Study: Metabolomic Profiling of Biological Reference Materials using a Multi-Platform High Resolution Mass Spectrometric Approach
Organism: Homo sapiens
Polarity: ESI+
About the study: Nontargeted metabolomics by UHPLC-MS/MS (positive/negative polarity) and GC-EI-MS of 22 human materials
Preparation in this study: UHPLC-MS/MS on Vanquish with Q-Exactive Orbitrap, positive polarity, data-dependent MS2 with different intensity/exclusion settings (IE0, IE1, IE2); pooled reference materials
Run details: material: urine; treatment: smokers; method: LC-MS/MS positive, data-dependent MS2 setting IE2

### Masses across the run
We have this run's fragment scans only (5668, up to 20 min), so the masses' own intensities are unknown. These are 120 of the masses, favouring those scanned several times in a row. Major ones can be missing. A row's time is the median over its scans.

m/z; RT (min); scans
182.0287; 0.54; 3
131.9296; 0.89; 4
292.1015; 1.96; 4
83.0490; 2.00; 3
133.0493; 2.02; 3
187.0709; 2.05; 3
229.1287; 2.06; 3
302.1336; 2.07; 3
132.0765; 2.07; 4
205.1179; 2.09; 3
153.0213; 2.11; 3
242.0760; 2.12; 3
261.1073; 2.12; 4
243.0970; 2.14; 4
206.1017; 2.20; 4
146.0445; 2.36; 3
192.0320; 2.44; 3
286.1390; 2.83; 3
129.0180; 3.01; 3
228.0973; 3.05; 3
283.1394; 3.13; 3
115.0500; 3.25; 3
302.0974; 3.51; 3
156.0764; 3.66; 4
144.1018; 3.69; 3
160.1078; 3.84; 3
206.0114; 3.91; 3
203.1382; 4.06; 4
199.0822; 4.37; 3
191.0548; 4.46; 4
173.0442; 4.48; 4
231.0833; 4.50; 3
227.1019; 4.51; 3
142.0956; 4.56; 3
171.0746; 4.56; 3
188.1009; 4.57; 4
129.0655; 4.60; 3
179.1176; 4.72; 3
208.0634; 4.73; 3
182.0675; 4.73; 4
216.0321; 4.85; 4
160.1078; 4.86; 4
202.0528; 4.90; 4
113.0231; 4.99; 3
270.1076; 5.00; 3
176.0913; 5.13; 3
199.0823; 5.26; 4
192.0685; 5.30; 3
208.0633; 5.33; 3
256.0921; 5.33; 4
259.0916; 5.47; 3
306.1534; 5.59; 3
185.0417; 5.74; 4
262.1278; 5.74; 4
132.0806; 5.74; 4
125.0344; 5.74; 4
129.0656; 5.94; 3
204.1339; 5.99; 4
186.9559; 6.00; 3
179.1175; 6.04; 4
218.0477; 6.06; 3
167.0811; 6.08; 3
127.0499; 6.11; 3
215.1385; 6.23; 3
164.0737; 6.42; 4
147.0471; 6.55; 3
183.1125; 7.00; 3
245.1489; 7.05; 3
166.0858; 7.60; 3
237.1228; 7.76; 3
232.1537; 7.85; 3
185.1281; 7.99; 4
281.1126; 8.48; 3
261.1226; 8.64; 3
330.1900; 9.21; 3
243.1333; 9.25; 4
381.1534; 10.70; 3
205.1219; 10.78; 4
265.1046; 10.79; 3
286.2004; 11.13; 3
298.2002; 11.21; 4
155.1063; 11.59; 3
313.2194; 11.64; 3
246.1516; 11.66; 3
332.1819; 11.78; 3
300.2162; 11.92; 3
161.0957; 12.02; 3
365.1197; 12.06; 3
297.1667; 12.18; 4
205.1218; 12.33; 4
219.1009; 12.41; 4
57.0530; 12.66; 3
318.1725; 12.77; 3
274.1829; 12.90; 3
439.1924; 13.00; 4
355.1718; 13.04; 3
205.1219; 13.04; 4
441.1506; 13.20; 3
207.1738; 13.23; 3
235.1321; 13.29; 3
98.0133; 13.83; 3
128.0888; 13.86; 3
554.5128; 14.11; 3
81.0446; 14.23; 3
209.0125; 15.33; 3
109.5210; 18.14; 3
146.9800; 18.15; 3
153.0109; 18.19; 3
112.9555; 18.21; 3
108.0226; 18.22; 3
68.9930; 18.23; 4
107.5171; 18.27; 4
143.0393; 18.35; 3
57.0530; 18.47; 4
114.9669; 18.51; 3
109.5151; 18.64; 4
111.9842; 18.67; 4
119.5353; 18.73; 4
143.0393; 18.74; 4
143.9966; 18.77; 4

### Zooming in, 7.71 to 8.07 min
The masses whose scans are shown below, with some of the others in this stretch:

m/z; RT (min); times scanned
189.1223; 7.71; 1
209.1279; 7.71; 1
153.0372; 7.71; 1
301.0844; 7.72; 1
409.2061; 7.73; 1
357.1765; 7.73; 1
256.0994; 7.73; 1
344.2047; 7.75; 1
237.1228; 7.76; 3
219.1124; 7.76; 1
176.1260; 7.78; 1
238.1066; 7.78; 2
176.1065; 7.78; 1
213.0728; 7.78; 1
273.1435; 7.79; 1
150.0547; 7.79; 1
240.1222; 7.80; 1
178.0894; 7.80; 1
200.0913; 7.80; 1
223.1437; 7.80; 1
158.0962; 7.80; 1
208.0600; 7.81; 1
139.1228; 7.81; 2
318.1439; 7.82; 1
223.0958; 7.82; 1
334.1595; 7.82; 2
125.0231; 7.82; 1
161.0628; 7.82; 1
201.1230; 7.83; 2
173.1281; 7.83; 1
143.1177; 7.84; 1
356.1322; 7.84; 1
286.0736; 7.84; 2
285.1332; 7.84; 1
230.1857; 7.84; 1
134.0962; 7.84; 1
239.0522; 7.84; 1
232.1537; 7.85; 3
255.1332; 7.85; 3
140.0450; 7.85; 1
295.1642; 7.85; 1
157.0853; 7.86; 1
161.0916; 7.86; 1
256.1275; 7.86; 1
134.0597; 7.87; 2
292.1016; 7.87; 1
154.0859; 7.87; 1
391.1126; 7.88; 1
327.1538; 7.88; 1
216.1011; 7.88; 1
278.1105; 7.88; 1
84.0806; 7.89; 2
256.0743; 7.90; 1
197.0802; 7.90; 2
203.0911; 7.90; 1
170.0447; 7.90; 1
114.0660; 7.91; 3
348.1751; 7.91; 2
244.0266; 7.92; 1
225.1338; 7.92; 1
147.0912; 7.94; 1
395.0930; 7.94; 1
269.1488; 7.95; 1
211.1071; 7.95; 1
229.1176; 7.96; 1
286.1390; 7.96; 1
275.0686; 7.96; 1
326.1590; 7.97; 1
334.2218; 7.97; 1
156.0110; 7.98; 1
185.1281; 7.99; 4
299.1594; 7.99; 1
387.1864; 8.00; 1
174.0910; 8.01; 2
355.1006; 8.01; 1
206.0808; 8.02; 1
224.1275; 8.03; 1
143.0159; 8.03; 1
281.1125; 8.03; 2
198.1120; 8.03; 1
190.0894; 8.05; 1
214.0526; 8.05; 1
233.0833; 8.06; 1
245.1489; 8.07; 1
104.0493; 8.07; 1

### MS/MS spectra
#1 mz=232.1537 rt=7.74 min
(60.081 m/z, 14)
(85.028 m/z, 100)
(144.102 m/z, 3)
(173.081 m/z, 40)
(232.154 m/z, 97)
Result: Composition C11H22NO4+; not identified further. Likely class: Fatty Acyls.
Peaks:
  60.081 C3H10N+
  85.028 C4H5O2+
  173.081 C8H13O4+ (C3H9N lost)
  232.154 C11H22NO4+ (precursor)

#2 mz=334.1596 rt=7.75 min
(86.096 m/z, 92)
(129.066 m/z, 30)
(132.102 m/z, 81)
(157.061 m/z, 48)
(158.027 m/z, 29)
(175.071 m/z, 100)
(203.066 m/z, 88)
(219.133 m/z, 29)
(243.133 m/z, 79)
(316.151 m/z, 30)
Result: Likely formula C13H23N3O7 ([M+H]+, ion C13H24N3O7+).
Possible structures for C13H23N3O7 [M+H]+ (probability):
  Ser-Asp-Leu, CC(C)CC(NC(=O)C(CC(=O)O)NC(=O)C(N)CO)C(=O)O (8%)
  Ser-Asp-Ile, CCC(C)C(NC(=O)C(CC(=O)O)NC(=O)C(N)CO)C(=O)O (5%)
  other (87%)
Peaks:
  86.096 C5H12N+
  129.066 C5H9N2O2+
  132.102 C6H14NO2+
  157.061 C6H9N2O3+
  175.071 C6H11N2O4+
  203.066 C7H11N2O5+
  219.133 C9H19N2O4+
  243.133 C11H19N2O4+ (C2H5NO3 lost)

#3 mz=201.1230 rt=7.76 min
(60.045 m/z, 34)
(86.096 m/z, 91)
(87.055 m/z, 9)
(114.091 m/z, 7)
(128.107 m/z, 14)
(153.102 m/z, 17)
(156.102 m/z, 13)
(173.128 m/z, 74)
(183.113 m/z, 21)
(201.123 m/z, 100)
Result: Composition C9H17N2O3+; not identified further. Likely class: Carboxylic acids and derivatives.
Peaks:
  60.045 C2H6NO+
  86.096 C5H12N+
  87.055 C3H7N2O+
  114.091 C6H12NO+ (C3H5NO2 lost)
  128.107 C7H14NO+ (C2H3NO2 lost)
  153.102 C8H13N2O+ (CH4O2 lost)
  156.102 C8H14NO2+ (CH3NO lost)
  173.128 C8H17N2O2+ (CO lost)
  183.113 C9H15N2O2+ (H2O lost)
  201.123 C9H17N2O3+ (precursor)

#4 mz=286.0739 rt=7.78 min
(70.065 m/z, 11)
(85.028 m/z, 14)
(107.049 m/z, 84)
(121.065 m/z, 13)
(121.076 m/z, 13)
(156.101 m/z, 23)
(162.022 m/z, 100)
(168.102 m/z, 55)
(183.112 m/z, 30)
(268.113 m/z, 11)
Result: Best ion formula, uncertain: C12H16NO5S+.
Peaks:
  70.065 C4H8N+
  85.028 C4H5O2+
  107.049 C7H7O+
  121.065 C8H9O+
  156.101 C8H14NO2+
  162.022 C5H8NO3S+
  168.102 C9H14NO2+

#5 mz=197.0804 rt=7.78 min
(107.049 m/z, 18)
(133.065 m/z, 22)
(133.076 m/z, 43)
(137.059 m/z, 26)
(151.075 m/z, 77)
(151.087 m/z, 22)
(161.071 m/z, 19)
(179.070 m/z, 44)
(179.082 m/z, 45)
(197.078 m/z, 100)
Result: Mass differences fit H2O to 179.070, CH2O2 to 151.075, C2H4O2 to 137.059, CH2O2 + H2O to 133.065. By mass alone: 151.087 C8H11N2O+, 133.076 C8H9N2+, 107.049 C7H7O+.

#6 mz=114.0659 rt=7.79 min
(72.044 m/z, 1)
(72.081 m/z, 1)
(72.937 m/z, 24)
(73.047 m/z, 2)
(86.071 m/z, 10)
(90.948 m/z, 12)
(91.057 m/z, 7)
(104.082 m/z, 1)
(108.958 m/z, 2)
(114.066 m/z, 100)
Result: Best ion formula, uncertain: C4H8N3O+. The call may need more than this one scan.

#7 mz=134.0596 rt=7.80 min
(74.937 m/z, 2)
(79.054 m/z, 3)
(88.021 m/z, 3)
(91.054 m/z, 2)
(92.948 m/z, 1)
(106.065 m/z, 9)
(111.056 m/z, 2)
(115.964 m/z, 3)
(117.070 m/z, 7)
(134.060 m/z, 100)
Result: Likely formula C8H7NO ([M+H]+, ion C8H8NO+).

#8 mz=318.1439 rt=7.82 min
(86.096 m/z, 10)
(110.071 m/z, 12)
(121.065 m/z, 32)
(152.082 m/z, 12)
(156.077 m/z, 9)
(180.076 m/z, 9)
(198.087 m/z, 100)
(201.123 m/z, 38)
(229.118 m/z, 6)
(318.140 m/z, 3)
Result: Likely formula C16H19N3O4 ([M+H]+, ion C16H20N3O4+). Likely class: Carboxylic acids and derivatives.
Peaks:
  86.096 C5H12N+
  110.071 C5H8N3+
  121.065 C8H9O+
  152.082 C7H10N3O+
  156.077 C6H10N3O2+
  180.076 C8H10N3O2+
  198.087 C8H12N3O3+
  229.118 C10H17N2O4+ (C6H3N lost)

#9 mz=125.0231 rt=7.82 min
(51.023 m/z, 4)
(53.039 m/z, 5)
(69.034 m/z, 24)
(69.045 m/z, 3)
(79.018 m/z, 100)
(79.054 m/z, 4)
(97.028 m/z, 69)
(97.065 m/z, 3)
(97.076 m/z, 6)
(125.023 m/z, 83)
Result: Composition C6H5O3+; not identified further.
Peaks:
  51.023 C4H3+ (C2H2O3 lost)
  53.039 C4H5+ (C2O3 lost)
  69.034 C4H5O+ (C2O2 lost)
  79.018 C5H3O+ (CH2O2 lost)
  97.028 C5H5O2+ (CO lost)
  125.023 C6H5O3+ (precursor)

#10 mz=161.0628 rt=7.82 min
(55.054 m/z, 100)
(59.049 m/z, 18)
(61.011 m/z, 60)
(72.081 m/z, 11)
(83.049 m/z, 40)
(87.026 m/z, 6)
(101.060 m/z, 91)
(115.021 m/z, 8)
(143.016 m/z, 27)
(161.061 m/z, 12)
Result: Composition C7H13O2S+; not identified further. Another ion of the same compound would help confirm this.
Peaks:
  55.054 C4H7+
  59.049 C3H7O+
  61.011 C2H5S+
  83.049 C5H7O+ (C2H6OS lost)
  87.026 C4H7S+ (C3H6O2 lost)
  101.060 C5H9O2+ (C2H4S lost)
  115.021 C5H7OS+ (C2H6O lost)

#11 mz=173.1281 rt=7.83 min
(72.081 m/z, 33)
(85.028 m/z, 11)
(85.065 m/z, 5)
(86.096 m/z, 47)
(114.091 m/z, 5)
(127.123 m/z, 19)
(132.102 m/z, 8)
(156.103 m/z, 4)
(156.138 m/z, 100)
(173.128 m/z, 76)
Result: Likely formula C8H16N2O2 ([M+H]+, ion C8H17N2O2+).
Possible structures for C8H16N2O2 [M+H]+ (probability):
  N-(4-aminobutyl)-3-oxobutanamide, CC(=O)CC(=O)NCCCCN (7%)
  N-(4-aminobutyl)-4-oxobutanamide, NCCCCNC(=O)CCC=O (in silico) (6%)
  N-(4-acetamidobutyl)acetamide, CC(=O)NCCCCNC(C)=O (5%)
  CCC(C)C(NC(C)=N)C(=O)O (in silico) (3%)
  CC(=O)C(=O)NCCCCCN (in silico) (3%)
  other (76%)
Peaks:
  72.081 C4H10N+
  85.028 C4H5O2+ (C4H12N2 lost)
  85.065 C5H9O+ (C3H8N2O lost)
  86.096 C5H12N+ (C3H5NO2 lost)
  114.091 C6H12NO+ (C2H5NO lost)
  127.123 C7H15N2+ (CH2O2 lost)
  132.102 C6H14NO2+ (C2H3N lost)
  156.103 C8H14NO2+ (NH3 lost)
  173.128 C8H17N2O2+ (precursor)

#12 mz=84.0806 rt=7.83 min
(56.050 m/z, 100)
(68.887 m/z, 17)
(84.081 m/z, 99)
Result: Composition C5H10N+; not identified further. A better scan would help confirm this.
Possible structures for C5H9N [M+H]+ (probability):
  Pentanenitrile, CCCCC#N (12%)
  2-Methylbutyronitrile, CCC(C)C#N (5%)
  other (83%)
Peaks:
  56.050 C3H6N+ (C2H4 lost)
  84.081 C5H10N+ (precursor)

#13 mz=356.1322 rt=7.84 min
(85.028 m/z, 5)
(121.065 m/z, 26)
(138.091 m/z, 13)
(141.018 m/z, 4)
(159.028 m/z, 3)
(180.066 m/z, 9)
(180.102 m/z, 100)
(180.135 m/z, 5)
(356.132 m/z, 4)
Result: Likely formula C16H21NO8 ([M+H]+, ion C16H22NO8+). Likely class: Organooxygen compounds.
Possible structures for C16H21NO8 [M+H]+ (probability):
  CC(=O)NCCc1ccc(OC2OC(C(=O)O)C(O)C(O)C2O)cc1 (in silico) (21%)
  other (79%)
Peaks:
  85.028 C4H5O2+
  121.065 C8H9O+
  138.091 C8H12NO+
  180.102 C10H14NO2+
  356.132 C16H22NO8+ (precursor)

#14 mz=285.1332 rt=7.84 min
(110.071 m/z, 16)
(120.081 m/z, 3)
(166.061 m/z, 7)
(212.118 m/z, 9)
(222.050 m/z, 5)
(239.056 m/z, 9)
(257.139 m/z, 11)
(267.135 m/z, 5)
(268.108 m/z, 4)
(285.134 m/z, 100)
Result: Tentatively CYCLO(-HIS-PHE), O=C1NC(Cc2cnc[nH]2)C(=O)NC1Cc1ccccc1 or a related isomer (C15H16N4O2, [M+H]+). Likely class: Carboxylic acids and derivatives.
Peaks:
  110.071 C5H8N3+
  120.081 C8H10N+
  166.061 C7H8N3O2+
  212.118 C13H14N3+ (C2H3NO2 lost)
  257.139 C14H17N4O+ (CO lost)
  268.108 C15H14N3O2+ (NH3 lost)
  285.134 C15H17N4O2+ (precursor)

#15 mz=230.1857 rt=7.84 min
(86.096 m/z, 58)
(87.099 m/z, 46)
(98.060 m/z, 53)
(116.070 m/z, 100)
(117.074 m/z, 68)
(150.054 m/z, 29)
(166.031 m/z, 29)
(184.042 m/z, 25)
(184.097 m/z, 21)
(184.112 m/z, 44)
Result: Best ion formula, uncertain: C11H24N3O2+.

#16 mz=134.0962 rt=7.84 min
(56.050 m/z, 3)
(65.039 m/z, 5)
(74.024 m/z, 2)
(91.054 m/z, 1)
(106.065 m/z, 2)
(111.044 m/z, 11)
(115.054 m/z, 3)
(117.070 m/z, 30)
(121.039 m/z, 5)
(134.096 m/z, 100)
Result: Composition C9H12N+; not identified further.
Peaks:
  56.050 C3H6N+ (C6H6 lost)
  65.039 C5H5+ (C4H7N lost)
  91.054 C7H7+ (C2H5N lost)
  106.065 C7H8N+ (C2H4 lost)
  117.070 C9H9+ (NH3 lost)
  134.096 C9H12N+ (precursor)

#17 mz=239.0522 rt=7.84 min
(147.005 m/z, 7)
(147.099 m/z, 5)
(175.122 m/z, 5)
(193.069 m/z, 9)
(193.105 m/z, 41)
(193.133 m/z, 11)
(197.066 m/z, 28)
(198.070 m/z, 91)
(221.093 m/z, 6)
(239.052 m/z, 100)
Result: Composition C9H12NaO6+; not identified further. Another ion of the same compound would help confirm this. Some main peaks are unassigned, so the spectrum may be mixed.

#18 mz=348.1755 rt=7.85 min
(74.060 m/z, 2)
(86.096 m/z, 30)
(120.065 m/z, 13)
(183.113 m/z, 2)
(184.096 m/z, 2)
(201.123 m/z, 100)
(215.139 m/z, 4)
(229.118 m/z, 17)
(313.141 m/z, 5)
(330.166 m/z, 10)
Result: Likely formula C14H25N3O7 ([M+H]+, ion C14H26N3O7+).
Possible structures for C14H25N3O7 [M+H]+ (probability):
  Asp-Leu-Thr, CC(C)CC(NC(=O)C(N)CC(=O)O)C(=O)NC(C(=O)O)C(C)O (20%)
  Asp-Ile-Thr, CCC(C)C(NC(=O)C(N)CC(=O)O)C(=O)NC(C(=O)O)C(C)O (13%)
  other (67%)
Peaks:
  86.096 C5H12N+
  120.065 C4H10NO3+
  201.123 C9H17N2O3+
  215.139 C10H19N2O3+
  229.118 C10H17N2O4+
  330.166 C14H24N3O6+ (H2O lost)

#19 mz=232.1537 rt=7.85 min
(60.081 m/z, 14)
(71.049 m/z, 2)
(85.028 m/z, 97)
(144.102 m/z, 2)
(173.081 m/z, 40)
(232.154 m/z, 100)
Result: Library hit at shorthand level: CAR 4:0 | C11H22NO4 | [M]+. Class: acylcarnitine.
Peaks:
  60.081 C3H10N+
  71.049 C4H7O+
  85.028 C4H5O2+
  144.102 C7H14NO2+ (C4H8O2 lost)
  173.081 C8H13O4+ (C3H9N lost)
  232.154 C11H22NO4+ (precursor)

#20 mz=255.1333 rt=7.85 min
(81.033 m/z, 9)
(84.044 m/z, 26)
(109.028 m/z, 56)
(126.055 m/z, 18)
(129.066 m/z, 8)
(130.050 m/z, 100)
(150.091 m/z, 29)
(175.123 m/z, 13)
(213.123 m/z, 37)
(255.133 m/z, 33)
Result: Composition C12H19N2O4+; not identified further. Likely class: Carboxylic acids and derivatives.
Peaks:
  81.033 C5H5O+
  84.044 C4H6NO+
  109.028 C6H5O2+
  126.055 C6H8NO2+
  129.066 C5H9N2O2+
  130.050 C5H8NO3+
  150.091 C9H12NO+
  175.123 C11H15N2+ (CH4O4 lost)
  213.123 C10H17N2O3+ (C2H2O lost)
  255.133 C12H19N2O4+ (precursor)

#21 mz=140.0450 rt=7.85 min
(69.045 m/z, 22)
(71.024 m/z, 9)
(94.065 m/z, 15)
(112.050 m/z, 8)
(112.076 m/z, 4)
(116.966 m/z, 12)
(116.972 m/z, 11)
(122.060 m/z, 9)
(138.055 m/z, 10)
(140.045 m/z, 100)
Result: Best ion formula, uncertain: C5H6N3O2+.

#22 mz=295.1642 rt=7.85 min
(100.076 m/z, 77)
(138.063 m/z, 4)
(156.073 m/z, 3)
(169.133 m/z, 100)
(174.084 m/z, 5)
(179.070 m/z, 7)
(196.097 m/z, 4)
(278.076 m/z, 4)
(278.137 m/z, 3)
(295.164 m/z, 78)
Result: Likely formula C15H22N2O4 ([M+H]+, ion C15H23N2O4+).
Peaks:
  100.076 C5H10NO+
  169.133 C9H17N2O+
  179.070 C10H11O3+
  295.164 C15H23N2O4+ (precursor)

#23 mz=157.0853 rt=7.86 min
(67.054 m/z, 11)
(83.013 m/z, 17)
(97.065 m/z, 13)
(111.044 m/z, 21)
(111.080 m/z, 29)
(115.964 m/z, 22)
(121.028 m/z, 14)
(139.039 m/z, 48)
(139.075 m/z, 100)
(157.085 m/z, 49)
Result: Likely formula C8H12O3 ([M+H]+, ion C8H13O3+).
Peaks:
  67.054 C5H7+ (C3H6O3 lost)
  83.013 C4H3O2+ (C4H10O lost)
  97.065 C6H9O+ (C2H4O2 lost)
  111.044 C6H7O2+ (C2H6O lost)
  111.080 C7H11O+ (CH2O2 lost)
  139.075 C8H11O2+ (H2O lost)
  157.085 C8H13O3+ (precursor)

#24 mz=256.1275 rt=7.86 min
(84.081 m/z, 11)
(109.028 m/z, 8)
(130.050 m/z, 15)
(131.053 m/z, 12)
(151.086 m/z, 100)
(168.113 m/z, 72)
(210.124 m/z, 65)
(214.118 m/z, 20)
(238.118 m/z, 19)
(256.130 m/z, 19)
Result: Likely formula C11H17N3O4 ([M+H]+, ion C11H18N3O4+). Likely class: Carboxylic acids and derivatives.
Possible structures for C11H17N3O4 [M+H]+ (probability):
  CC(=O)NC(CCCCNC(=O)CC#N)C(=O)O (in silico) (20%)
  [C-]#[N+]CC(=O)NCCCCC(NC(C)=O)C(=O)O (in silico) (3%)
  other (77%)
Peaks:
  84.081 C5H10N+
  109.028 C6H5O2+
  130.050 C5H8NO3+
  151.086 C8H11N2O+
  168.113 C8H14N3O+ (C3H4O3 lost)
  210.124 C10H16N3O2+ (CH2O2 lost)
  214.118 C9H16N3O3+ (C2H2O lost)
  238.118 C11H16N3O3+ (H2O lost)
  256.130 C11H18N3O4+ (precursor)

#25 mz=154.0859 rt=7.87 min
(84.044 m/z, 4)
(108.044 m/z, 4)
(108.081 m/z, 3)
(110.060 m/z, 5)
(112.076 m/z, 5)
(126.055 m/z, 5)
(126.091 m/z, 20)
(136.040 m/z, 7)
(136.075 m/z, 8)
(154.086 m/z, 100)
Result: Composition C8H12NO2+; not identified further.
Peaks:
  84.044 C4H6NO+ (C4H6O lost)
  108.044 C6H6NO+ (C2H6O lost)
  108.081 C7H10N+ (CH2O2 lost)
  110.060 C6H8NO+ (C2H4O lost)
  112.076 C6H10NO+ (C2H2O lost)
  126.055 C6H8NO2+ (C2H4 lost)
  126.091 C7H12NO+ (CO lost)
  136.075 C8H10NO+ (H2O lost)
  154.086 C8H12NO2+ (precursor)

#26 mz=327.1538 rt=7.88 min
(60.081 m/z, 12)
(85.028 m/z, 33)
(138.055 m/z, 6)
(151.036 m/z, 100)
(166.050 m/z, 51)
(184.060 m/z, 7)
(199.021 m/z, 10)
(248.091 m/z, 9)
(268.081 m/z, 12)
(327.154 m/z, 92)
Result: Likely formula C15H22N2O6 ([M+H]+, ion C15H23N2O6+).
Peaks:
  60.081 C3H10N+
  85.028 C4H5O2+
  138.055 C7H8NO2+
  166.050 C8H8NO3+
  184.060 C8H10NO4+
  248.091 C13H14NO4+
  268.081 C12H14NO6+ (C3H9N lost)
  327.154 C15H23N2O6+ (precursor)

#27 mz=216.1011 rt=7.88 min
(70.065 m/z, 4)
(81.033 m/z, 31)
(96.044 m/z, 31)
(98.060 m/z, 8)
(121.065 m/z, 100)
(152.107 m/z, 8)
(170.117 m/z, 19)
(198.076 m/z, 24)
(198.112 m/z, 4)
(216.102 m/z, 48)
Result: Likely formula C13H13NO2 ([M+H]+, ion C13H14NO2+).
Peaks:
  81.033 C5H5O+
  96.044 C5H6NO+
  98.060 C5H8NO+
  121.065 C8H9O+ (C5H5NO lost)
  216.102 C13H14NO2+ (precursor)

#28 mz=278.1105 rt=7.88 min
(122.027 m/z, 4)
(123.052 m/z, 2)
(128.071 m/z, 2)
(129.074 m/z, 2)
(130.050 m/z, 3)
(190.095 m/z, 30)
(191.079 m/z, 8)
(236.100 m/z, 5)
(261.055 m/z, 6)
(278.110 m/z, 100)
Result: Comes out with scan 24, and together they fit one molecule, C11H17N3O4, as [M+H]+ there and [M+Na]+ here. The ion is then C11H17N3NaO4+.
Peaks:
  123.052 C4H8N2NaO+
  128.071 C6H10NO2+
  130.050 C5H8NO3+
  190.095 C8H13N3NaO+ (C3H4O3 lost)
  191.079 C8H12N2NaO2+ (C3H5NO2 lost)
  236.100 C9H15N3NaO3+ (C2H2O lost)
  278.110 C11H17N3NaO4+ (precursor)

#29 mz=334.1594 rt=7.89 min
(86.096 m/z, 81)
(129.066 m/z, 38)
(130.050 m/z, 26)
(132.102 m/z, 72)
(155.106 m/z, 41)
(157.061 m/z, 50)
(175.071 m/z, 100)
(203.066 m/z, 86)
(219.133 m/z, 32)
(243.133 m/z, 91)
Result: Likely formula C13H23N3O7 ([M+H]+, ion C13H24N3O7+).
Possible structures for C13H23N3O7 [M+H]+ (probability):
  Ser-Asp-Leu, CC(C)CC(NC(=O)C(CC(=O)O)NC(=O)C(N)CO)C(=O)O (8%)
  Ser-Asp-Ile, CCC(C)C(NC(=O)C(CC(=O)O)NC(=O)C(N)CO)C(=O)O (5%)
  other (87%)
Peaks:
  86.096 C5H12N+
  129.066 C5H9N2O2+
  130.050 C5H8NO3+
  132.102 C6H14NO2+
  155.106 C9H15O2+
  157.061 C6H9N2O3+
  175.071 C6H11N2O4+
  203.066 C7H11N2O5+
  219.133 C9H19N2O4+
  243.133 C11H19N2O4+ (C2H5NO3 lost)

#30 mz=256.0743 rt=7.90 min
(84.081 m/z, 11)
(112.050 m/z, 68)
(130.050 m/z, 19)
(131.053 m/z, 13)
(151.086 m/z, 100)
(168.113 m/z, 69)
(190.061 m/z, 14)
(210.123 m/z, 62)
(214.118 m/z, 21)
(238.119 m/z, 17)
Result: Formula candidates: C10H14N3O3S+, score 0.36. By mass alone: 168.113 C8H14N3O+, 151.086 C8H11N2O+, 130.050 C5H8NO3+, 112.050 C4H6N3O+, 84.081 C5H10N+.

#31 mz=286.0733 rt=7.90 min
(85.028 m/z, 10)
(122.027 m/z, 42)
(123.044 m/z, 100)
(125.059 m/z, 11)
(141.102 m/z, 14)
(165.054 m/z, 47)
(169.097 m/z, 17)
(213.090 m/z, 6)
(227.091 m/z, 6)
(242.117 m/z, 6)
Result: Likely formula C12H15NO5S ([M+H]+, ion C12H16NO5S+). Likely class: Carboxylic acids and derivatives.
Possible structures for C12H15NO5S [M+H]+ (probability):
  O=C(O)C(CS)NC(Cc1ccc(O)cc1)C(=O)O (13%)
  NC(CSC(CC(=O)O)c1ccc(O)cc1)C(=O)O (in silico) (13%)
  other (74%)
Peaks:
  85.028 C4H5O2+
  122.027 C3H8NO2S+
  123.044 C7H7O2+
  125.059 C7H9O2+
  165.054 C9H9O3+
  227.091 C11H15O5+ (CHNS lost)

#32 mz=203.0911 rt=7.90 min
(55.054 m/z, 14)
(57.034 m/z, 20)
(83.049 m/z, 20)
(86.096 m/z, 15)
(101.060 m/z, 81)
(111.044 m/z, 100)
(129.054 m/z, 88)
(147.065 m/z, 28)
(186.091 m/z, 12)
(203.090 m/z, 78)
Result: Formula C9H14O5 ([M+H]+), rings plus double bonds: 3. No structure assigned.
Peaks:
  55.054 C4H7+
  57.034 C3H5O+
  83.049 C5H7O+
  101.060 C5H9O2+
  111.044 C6H7O2+ (C3H8O3 lost)
  129.054 C6H9O3+ (C3H6O2 lost)
  147.065 C6H11O4+ (C3H4O lost)
  203.090 C9H15O5+ (precursor)

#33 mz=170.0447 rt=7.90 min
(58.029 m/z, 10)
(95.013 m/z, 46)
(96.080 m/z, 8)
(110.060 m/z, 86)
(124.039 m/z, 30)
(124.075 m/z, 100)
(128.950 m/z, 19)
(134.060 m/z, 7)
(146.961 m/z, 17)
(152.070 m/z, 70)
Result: Likely formula C7H7NO4 ([M+H]+, ion C7H8NO4+).

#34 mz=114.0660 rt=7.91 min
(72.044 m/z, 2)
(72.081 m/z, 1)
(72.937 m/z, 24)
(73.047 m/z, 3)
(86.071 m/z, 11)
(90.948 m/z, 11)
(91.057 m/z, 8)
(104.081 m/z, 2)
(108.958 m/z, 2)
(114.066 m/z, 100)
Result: Best ion formula, uncertain: C4H8N3O+. The call may need more than this one scan.

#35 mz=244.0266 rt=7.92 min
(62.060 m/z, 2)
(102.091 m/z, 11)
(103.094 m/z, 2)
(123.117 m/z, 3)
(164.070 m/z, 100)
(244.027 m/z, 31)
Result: Best ion formula, uncertain: C9H10NO5S+.
Possible structures for C9H9NO5S [M+H]+ (probability):
  8b-amino-2,2-dioxo-4H-indeno[1,2-d][1,3,2]dioxathiol-3a-ol, NC12OS(=O)(=O)OC1(O)Cc1ccccc12 (14%)
  other (86%)
Peaks:
  164.070 C9H10NO2+ (SO3 lost)
  244.027 C9H10NO5S+ (precursor)

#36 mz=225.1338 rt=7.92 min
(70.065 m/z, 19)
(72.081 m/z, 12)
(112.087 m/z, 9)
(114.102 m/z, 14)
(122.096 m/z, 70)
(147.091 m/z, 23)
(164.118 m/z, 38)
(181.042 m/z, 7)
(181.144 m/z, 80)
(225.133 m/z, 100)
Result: Likely formula C10H16N4O2 ([M+H]+, ion C10H17N4O2+).
Peaks:
  70.065 C4H8N+
  72.081 C4H10N+
  112.087 C5H10N3+
  114.102 C5H12N3+
  122.096 C8H12N+
  147.091 C9H11N2+ (CH6N2O2 lost)
  164.118 C9H14N3+ (CH3NO2 lost)
  181.144 C9H17N4+ (CO2 lost)
  225.133 C10H17N4O2+ (precursor)

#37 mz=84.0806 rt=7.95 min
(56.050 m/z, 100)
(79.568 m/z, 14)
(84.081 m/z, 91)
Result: Composition C5H10N+; not identified further. A better scan would help confirm this.
Possible structures for C5H11NO [M+H-H2O]+ (probability):
  Prolinol, OCC1CCCN1 (8%)
  piperidin-4-ol, OC1CCNCC1 (3%)
  other (89%)
Peaks:
  56.050 C3H6N+ (C2H4 lost)
  84.081 C5H10N+ (precursor)

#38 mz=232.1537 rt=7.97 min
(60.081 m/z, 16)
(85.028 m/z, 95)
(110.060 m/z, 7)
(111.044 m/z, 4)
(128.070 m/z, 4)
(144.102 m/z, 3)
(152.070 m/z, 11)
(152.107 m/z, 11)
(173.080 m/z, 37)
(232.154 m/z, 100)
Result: CAR 4:0, C11H22NO4, [M]+ (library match). Belongs to acylcarnitine.
Peaks:
  60.081 C3H10N+
  85.028 C4H5O2+
  144.102 C7H14NO2+ (C4H8O2 lost)
  173.080 C8H13O4+ (C3H9N lost)
  232.154 C11H22NO4+ (precursor)

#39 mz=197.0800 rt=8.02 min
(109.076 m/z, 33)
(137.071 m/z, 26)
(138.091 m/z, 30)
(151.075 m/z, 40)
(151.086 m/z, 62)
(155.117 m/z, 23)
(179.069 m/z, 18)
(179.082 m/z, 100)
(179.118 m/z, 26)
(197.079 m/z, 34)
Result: Best ion formula, uncertain: C10H13O4+.

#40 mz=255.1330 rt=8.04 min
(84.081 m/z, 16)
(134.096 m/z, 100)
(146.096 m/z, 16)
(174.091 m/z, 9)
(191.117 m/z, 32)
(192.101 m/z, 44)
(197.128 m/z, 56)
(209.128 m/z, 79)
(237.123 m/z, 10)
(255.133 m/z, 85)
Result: Likely formula C12H18N2O4 ([M+H]+, ion C12H19N2O4+).
Possible structures for C12H18N2O4 [M+H]+ (probability):
  pyrraline, NC(CCCCn1c(C=O)ccc1CO)C(=O)O (9%)
  NC(CCCCn1cccc1C(=O)CO)C(=O)O (in silico) (5%)
  other (86%)
Peaks:
  84.081 C5H10N+
  134.096 C9H12N+
  146.096 C10H12N+
  174.091 C11H12NO+
  191.117 C11H15N2O+ (CH2O2 + H2O lost)
  192.101 C11H14NO2+ (CH5NO2 lost)
  197.128 C10H17N2O2+ (C2H2O2 lost)
  209.128 C11H17N2O2+ (CH2O2 lost)
  237.123 C12H17N2O3+ (H2O lost)
  255.133 C12H19N2O4+ (precursor)

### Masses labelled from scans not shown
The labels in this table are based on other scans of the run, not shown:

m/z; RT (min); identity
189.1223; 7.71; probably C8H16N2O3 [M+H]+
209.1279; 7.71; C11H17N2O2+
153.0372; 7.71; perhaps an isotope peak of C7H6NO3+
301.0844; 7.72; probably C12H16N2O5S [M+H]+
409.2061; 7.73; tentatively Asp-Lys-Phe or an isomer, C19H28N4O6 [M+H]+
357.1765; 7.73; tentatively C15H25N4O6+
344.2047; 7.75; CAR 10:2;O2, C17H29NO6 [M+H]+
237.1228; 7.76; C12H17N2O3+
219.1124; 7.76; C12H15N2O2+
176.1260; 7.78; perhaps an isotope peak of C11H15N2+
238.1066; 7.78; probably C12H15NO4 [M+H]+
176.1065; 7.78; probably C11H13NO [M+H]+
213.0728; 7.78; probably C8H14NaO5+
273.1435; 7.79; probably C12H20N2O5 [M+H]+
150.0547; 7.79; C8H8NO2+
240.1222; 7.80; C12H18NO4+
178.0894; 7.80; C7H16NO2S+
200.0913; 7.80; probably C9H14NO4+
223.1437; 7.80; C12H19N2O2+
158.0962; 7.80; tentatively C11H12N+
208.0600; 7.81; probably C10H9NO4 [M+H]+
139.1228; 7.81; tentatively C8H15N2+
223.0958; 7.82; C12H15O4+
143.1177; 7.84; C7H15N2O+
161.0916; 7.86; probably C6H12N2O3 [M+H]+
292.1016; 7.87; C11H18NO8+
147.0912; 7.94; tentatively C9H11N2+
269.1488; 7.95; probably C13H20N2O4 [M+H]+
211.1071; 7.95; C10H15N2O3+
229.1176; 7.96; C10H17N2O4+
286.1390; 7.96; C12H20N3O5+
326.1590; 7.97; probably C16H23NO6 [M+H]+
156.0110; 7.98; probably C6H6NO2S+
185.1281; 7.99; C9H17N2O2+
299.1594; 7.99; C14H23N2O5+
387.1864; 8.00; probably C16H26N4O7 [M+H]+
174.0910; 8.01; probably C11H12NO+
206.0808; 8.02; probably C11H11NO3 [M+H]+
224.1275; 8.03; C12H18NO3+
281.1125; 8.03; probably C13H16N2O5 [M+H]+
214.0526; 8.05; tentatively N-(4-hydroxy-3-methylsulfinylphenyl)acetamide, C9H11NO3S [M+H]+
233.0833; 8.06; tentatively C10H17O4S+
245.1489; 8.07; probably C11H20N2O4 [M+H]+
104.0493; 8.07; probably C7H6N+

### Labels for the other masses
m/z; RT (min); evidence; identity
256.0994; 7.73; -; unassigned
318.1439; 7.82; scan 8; probably C16H19N3O4 [M+H]+
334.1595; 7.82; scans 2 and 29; probably C13H23N3O7 [M+H]+
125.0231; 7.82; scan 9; C6H5O3+
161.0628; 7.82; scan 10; probably C7H13O2S+
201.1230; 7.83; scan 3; C9H17N2O3+
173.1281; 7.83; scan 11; probably C8H16N2O2 [M+H]+
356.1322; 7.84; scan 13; probably C16H21NO8 [M+H]+
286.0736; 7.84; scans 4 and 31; probably C12H15NO5S [M+H]+
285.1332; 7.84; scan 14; tentatively CYCLO(-HIS-PHE) or an isomer, C15H16N4O2 [M+H]+
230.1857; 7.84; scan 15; tentatively C11H24N3O2+
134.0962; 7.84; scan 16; C9H12N+
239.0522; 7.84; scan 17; probably C9H12NaO6+ (the spectrum may be mixed)
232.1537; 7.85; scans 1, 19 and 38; putatively CAR 4:0, C11H22NO4 [M]+
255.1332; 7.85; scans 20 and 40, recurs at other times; probably C12H18N2O4 [M+H]+ (perhaps background, or a peak's tail)
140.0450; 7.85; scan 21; tentatively C5H6N3O2+
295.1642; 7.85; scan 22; probably C15H22N2O4 [M+H]+
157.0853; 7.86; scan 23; probably C8H12O3 [M+H]+
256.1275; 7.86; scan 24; probably C11H17N3O4 [M+H]+
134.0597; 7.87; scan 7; probably C8H7NO [M+H]+
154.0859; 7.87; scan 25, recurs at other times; C8H12NO2+ (perhaps background, or a peak's tail)
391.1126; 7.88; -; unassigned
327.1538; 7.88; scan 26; probably C15H22N2O6 [M+H]+
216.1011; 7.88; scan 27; probably C13H13NO2 [M+H]+
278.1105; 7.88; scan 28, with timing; probably [M+Na]+ of the molecule that gives 256.1275 (C11H17N3O4)
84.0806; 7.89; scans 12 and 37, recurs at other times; probably C5H10N+ (perhaps background, or a peak's tail)
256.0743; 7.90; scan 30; unassigned
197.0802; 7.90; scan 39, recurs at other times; tentatively C10H13O4+ (perhaps background, or a peak's tail)
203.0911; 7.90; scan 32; probably C9H14O5 [M+H]+
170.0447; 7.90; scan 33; probably C7H7NO4 [M+H]+
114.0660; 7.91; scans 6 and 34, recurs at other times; tentatively C4H8N3O+ (perhaps background, or a peak's tail)
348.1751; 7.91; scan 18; probably C14H25N3O7 [M+H]+
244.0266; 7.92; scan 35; tentatively C9H10NO5S+
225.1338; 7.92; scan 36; probably C10H16N4O2 [M+H]+
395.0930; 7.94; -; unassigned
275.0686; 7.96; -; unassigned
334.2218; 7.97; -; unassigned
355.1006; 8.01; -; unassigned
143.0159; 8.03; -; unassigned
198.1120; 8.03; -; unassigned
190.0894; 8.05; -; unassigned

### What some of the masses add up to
- At 7.86 min, 2 masses probably come from one molecule, C11H17N3O4: 256.1275 [M+H]+ and 278.1105 [M+Na]+.